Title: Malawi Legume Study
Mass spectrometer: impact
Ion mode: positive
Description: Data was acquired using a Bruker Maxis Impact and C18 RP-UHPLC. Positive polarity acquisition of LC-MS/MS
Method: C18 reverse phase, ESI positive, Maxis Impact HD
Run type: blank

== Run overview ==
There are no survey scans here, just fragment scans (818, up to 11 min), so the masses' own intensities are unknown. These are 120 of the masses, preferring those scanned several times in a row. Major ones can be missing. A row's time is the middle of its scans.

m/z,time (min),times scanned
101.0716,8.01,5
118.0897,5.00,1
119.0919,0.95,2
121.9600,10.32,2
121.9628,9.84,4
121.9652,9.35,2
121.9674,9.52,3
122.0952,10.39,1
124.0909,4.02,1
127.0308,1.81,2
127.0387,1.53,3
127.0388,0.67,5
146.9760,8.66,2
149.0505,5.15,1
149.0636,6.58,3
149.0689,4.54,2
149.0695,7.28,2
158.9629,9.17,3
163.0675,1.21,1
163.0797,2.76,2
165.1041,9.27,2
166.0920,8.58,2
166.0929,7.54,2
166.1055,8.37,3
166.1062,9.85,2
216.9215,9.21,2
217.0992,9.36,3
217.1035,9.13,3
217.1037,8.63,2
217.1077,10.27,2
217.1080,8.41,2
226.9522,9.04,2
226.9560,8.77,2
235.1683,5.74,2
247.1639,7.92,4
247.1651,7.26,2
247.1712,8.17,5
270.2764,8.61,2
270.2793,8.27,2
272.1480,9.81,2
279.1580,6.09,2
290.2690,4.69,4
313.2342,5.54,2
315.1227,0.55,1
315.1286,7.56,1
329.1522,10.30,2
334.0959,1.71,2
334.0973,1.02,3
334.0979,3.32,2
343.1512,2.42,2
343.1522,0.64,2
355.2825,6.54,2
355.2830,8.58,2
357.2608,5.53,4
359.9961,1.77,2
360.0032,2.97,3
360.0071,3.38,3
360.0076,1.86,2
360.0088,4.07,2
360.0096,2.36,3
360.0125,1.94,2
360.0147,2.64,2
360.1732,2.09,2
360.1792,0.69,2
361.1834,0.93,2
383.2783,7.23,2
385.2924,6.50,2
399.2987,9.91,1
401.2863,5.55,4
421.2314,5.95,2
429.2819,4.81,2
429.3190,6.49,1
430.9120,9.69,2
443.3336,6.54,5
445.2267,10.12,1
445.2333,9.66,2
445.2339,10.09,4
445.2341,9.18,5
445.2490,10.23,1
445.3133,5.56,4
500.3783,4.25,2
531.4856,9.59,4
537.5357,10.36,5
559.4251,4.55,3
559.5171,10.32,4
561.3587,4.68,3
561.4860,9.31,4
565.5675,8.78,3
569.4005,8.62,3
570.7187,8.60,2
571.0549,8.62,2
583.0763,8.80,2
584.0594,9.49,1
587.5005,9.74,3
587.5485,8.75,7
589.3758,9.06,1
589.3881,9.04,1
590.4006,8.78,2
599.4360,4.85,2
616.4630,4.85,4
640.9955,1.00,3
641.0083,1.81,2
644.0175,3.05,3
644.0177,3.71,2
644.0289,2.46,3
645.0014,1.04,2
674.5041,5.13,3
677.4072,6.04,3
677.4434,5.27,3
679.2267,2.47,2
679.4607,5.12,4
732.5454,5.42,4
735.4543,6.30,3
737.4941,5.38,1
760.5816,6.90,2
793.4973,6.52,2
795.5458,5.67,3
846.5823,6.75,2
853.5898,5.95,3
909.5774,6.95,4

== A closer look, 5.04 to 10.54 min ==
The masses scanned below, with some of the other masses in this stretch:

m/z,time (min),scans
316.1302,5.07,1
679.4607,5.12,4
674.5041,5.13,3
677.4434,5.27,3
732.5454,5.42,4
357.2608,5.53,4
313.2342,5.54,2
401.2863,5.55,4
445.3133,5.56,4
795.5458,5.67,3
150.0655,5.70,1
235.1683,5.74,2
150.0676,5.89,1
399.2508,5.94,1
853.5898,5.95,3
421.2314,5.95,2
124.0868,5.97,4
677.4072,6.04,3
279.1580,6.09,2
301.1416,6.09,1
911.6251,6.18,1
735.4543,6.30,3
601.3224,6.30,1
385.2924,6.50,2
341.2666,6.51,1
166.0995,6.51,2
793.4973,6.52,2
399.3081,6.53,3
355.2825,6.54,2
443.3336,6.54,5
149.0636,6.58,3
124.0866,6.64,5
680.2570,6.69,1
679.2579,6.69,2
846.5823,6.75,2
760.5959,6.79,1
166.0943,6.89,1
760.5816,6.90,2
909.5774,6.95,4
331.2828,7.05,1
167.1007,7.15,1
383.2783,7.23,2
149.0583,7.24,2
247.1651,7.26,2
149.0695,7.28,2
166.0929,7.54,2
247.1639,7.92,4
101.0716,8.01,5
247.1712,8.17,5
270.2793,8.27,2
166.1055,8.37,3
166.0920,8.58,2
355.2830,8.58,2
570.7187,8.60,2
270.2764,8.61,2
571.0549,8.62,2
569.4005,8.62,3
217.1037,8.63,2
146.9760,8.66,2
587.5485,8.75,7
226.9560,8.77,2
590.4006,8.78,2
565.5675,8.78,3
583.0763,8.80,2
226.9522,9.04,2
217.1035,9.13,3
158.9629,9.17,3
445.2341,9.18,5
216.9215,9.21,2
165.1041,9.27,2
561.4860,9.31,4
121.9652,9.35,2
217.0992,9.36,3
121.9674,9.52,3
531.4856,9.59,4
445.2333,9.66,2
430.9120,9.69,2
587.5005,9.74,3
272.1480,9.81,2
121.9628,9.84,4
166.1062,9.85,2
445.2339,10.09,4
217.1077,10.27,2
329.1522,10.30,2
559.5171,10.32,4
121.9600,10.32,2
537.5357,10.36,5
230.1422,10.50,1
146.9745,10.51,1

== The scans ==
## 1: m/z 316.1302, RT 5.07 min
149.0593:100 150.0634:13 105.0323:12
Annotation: Formula candidates: C16H18N3O4+ 0.57. If right, neutral C16H17N3O4, [M+H]+.

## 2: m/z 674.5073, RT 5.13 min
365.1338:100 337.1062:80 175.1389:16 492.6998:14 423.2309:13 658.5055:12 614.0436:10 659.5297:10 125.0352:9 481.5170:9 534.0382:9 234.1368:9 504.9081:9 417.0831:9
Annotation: Ion formula probably C33H72NO12+. A better scan would help confirm this.

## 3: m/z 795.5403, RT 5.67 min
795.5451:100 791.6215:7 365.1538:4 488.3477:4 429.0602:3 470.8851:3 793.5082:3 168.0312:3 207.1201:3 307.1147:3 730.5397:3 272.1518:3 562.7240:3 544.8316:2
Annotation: Ion formula probably C39H80NaO14+. Another ion of the same compound would help confirm this.

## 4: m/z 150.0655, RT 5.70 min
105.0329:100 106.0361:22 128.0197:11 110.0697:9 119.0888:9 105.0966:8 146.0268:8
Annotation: Formula candidates: C7H8N3O+ 0.10.

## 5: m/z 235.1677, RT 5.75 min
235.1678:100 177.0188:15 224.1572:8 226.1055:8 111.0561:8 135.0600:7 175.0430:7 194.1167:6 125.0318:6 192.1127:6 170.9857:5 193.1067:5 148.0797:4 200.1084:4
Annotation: Ion formula probably C15H23O2+. A better scan would help confirm this.

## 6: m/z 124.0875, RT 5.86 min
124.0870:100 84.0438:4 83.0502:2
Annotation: Ion formula probably C6H10N3+. A better scan would help confirm this.

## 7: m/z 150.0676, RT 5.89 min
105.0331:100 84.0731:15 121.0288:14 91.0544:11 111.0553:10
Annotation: Low-mass fragments fit 91.0544 C7H7+.

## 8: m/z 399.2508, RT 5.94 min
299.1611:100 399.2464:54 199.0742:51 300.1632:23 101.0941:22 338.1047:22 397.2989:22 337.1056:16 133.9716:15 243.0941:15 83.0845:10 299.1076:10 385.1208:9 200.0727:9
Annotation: Low-mass fragments fit 83.0845 C6H11+. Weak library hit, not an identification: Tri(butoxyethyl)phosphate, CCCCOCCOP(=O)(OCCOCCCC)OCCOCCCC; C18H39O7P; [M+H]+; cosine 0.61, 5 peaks.

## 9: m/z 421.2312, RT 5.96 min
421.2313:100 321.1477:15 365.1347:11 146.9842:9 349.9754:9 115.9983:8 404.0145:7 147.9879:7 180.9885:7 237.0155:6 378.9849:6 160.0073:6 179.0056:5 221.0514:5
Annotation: Ion formula probably C18H39NaO7P+.

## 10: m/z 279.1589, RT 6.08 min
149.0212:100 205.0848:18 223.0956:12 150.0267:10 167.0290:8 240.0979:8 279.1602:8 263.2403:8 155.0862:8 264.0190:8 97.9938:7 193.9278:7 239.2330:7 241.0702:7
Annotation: Ion C16H23O4+, likely [M+H]+ of C16H22O4; structure open. Some main peaks are unassigned, so the spectrum may be mixed.

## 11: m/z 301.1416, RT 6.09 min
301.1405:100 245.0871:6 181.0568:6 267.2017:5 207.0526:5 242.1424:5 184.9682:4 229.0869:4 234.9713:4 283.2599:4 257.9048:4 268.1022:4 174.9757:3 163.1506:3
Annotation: Elutes with scan 10, and the two masses fit one molecule, C16H22O4, as [M+H]+ there and [M+Na]+ here. That would make the ion C16H22NaO4+.

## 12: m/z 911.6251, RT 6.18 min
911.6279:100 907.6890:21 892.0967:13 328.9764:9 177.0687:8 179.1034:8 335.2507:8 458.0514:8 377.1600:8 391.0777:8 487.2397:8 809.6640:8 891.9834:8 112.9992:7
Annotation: Composition C45H92NaO16+; not identified further. Another ion of the same compound would help confirm this.

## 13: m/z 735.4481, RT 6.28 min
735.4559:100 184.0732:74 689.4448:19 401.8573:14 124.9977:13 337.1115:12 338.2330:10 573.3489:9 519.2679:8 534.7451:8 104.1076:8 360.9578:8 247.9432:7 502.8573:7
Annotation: Precursor loses CH2O2 to 689.4448. Low-mass fragments fit 104.1076 C5H14NO+.

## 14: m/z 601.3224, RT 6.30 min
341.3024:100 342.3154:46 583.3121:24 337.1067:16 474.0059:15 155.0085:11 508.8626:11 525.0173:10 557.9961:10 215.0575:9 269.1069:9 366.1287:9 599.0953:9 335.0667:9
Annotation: Precursor loses H2O to 583.3121. Formula candidates: C31H45N4O8+ 0.10.

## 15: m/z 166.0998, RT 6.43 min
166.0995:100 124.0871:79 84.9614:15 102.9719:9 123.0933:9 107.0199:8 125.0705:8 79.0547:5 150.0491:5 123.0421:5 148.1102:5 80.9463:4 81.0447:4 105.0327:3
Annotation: Precursor loses HNCO to 123.0933. Low-mass fragments fit 79.0547 C6H7+.

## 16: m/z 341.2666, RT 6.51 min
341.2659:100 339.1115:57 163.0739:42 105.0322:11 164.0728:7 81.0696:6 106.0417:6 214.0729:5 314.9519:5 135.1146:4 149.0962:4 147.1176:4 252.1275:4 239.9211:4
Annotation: Ion formula probably C20H37O4+. A better scan would help confirm this.

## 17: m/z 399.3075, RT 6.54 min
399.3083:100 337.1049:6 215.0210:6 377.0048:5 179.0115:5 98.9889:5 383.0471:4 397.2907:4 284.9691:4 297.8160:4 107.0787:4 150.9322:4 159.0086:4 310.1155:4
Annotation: Ion formula probably C21H44NaO5+. Another ion of the same compound would help confirm this.

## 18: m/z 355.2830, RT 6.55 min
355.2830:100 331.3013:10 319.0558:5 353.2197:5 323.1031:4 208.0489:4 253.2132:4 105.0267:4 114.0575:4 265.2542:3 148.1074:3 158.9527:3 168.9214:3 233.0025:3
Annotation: Ion formula probably C21H39O4+. A better scan would help confirm this.

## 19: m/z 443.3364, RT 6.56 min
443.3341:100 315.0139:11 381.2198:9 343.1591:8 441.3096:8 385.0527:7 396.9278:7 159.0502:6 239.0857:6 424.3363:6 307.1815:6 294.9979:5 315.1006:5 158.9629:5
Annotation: Ion formula probably C23H48NaO6+. Another ion of the same compound would help confirm this.

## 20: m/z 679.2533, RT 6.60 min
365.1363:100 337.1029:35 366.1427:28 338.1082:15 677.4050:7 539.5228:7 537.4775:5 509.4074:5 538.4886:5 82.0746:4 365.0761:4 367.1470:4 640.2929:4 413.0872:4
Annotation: Formula candidates: C33H44O13P+ 0.08.

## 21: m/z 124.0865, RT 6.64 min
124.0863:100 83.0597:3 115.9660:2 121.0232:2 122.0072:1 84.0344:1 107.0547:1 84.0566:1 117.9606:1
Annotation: Ion formula probably C6H10N3+.

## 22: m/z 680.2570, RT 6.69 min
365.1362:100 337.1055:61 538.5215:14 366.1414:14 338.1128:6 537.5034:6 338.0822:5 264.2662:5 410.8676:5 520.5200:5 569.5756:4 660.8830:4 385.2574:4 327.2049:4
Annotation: Formula candidates: C32H42NO15+ 0.14.

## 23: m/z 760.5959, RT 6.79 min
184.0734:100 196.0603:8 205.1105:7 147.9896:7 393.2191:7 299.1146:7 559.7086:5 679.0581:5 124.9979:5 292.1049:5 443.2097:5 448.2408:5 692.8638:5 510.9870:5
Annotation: Tentatively the lipid SM 36:3;O3 (C41H79N2O7P, [M+NH4]+). Estimated probability 0.57.
Peak assignments:
  124.9979 C4HN2O3+
  184.0734 C5H15NO4P+
  196.0603 C9H10NO4+
  292.1049 C10H19N3O5P+

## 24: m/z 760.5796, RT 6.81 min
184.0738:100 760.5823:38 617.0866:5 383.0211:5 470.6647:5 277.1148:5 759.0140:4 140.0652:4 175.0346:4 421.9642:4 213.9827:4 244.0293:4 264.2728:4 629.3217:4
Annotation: Likely the lipid PC 34:1 (C42H82NO8P, [M+H]+). A better scan would help confirm this. Estimated probability 0.85.
Peak assignments:
  184.0738 C5H15NO4P+
  760.5823 precursor

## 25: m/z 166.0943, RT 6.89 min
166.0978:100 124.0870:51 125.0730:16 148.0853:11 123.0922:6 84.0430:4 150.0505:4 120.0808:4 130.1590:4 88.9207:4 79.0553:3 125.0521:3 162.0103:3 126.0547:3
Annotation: No confident match or formula.

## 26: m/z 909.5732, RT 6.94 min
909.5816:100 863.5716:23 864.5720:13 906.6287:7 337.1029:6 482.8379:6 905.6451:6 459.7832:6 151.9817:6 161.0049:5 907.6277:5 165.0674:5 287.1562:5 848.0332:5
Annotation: Precursor loses CH2O2 to 863.5716.

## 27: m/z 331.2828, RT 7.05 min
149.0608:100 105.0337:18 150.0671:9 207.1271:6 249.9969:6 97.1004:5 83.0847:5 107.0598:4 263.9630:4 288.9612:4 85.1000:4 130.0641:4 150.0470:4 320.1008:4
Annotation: Composition C19H39O4+; not identified further.

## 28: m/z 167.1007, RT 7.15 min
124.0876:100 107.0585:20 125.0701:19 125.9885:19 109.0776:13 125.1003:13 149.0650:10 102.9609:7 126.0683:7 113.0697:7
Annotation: Ion formula probably C8H12N3O+. What was isolated is the M+1 isotope of that ion. Estimated probability 0.62.

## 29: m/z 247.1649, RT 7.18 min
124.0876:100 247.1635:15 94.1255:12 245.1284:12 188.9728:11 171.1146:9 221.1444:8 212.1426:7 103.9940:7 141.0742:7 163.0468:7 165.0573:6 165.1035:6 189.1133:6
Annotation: Ion formula probably C12H19N6+. A better scan would help confirm this. Estimated probability 0.72.
Peak assignments:
  124.0876 C6H10N3+ loss of C6H9N3
  189.1133 C10H13N4+ loss of C2H6N2

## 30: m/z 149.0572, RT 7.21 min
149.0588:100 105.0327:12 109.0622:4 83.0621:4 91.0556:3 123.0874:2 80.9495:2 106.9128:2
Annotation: Ion C7H10NaO2+, likely [M+Na]+ of C7H10O2; structure open.

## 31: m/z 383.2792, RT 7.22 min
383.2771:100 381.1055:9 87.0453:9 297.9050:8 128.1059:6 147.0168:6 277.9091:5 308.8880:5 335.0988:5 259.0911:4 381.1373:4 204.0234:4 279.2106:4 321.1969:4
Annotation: Ion formula probably C22H39O5+. A better scan would help confirm this.

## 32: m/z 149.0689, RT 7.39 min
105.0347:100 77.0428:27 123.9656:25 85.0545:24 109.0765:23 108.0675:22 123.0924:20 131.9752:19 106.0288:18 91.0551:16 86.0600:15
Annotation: Low-mass fragments fit 109.0765 C6H9N2+, 86.0600 C4H8NO+.

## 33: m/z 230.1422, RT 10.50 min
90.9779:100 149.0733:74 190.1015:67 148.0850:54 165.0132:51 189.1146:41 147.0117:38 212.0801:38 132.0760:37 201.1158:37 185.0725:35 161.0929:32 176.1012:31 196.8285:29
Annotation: Not annotated.

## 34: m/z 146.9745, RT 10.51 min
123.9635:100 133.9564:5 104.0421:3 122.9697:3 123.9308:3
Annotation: Likely inorganic or metal-containing ion. Estimated probability 0.80.

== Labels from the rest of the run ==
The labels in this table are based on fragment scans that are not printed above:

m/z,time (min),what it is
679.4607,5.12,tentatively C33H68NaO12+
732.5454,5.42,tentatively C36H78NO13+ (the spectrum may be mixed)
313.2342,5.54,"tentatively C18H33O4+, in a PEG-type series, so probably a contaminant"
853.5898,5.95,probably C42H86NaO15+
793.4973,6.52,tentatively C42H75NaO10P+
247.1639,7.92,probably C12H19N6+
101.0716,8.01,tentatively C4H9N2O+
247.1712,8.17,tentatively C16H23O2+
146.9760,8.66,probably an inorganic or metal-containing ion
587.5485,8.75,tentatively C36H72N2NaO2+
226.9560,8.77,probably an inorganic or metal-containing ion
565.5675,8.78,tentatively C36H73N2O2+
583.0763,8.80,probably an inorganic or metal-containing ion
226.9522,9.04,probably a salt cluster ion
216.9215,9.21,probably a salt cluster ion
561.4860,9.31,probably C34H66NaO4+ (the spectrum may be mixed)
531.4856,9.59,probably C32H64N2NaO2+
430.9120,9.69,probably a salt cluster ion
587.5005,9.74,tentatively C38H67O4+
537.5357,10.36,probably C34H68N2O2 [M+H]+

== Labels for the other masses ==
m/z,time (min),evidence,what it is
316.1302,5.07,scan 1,unknown
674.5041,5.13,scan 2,tentatively C33H72NO12+
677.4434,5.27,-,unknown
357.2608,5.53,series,"probably an ethoxylated polymer, one of a series with steps of C2H4O"
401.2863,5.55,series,"probably an ethoxylated polymer, one of a series with steps of C2H4O"
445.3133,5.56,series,"probably an ethoxylated polymer, one of a series with steps of C2H4O"
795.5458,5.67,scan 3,tentatively C39H80NaO14+
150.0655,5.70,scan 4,unknown
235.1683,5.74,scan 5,tentatively C15H23O2+
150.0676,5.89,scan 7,unknown
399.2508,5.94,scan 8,unknown
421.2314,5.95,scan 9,tentatively C18H39NaO7P+
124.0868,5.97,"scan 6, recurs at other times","tentatively C6H10N3+ (perhaps background, or a peak's tail)"
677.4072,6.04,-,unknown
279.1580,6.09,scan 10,probably C16H22O4 [M+H]+ (the spectrum may be mixed)
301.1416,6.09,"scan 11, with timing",probably [M+Na]+ of the molecule that gives 279.1580 (C16H22O4)
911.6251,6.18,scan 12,probably C45H92NaO16+
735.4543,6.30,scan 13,unknown
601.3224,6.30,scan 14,unknown
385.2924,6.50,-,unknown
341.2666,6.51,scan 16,tentatively C20H37O4+
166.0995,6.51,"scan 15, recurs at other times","unknown (perhaps background, or a peak's tail)"
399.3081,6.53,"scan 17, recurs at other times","tentatively C21H44NaO5+ (perhaps background, or a peak's tail)"
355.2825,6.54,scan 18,tentatively C21H39O4+
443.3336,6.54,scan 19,tentatively C23H48NaO6+
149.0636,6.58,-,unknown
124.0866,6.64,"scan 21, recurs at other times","tentatively C6H10N3+ (perhaps background, or a peak's tail)"
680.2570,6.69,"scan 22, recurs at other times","unknown (perhaps background, or a peak's tail)"
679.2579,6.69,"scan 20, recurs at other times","unknown (perhaps background, or a peak's tail)"
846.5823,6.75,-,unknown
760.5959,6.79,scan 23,"tentatively SM 36:3;O3, C41H79N2O7P [M+NH4]+"
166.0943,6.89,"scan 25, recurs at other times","unknown (perhaps background, or a peak's tail)"
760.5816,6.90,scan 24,"likely PC 34:1, C42H82NO8P [M+H]+"
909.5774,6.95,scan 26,unknown
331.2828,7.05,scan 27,probably C19H39O4+
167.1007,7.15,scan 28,perhaps an isotope peak of C8H12N3O+
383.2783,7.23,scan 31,tentatively C22H39O5+
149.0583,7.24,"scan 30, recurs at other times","probably C7H10O2 [M+Na]+ (perhaps background, or a peak's tail)"
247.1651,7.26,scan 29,tentatively C12H19N6+
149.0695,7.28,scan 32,unknown
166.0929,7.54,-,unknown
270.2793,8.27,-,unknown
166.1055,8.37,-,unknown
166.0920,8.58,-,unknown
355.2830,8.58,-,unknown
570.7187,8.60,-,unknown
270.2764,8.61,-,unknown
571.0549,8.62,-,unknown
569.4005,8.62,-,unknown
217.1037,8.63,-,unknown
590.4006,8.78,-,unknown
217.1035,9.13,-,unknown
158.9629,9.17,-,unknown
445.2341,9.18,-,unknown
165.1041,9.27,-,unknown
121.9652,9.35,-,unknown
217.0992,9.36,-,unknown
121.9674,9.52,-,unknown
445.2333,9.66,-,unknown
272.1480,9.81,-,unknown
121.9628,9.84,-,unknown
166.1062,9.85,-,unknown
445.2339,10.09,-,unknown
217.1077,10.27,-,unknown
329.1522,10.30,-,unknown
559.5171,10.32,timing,probably [M+Na]+ of the molecule that gives 537.5357 (C34H68N2O2)
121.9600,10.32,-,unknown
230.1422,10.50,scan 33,unknown
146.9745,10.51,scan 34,probably an inorganic or metal-containing ion

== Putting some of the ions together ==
- At 6.09 min, 2 masses probably come from one molecule, C16H22O4: 279.1580 [M+H]+ and 301.1416 [M+Na]+.
- At 10.36 min, 2 masses probably come from one molecule, C34H68N2O2: 537.5357 [M+H]+ and 559.5171 [M+Na]+.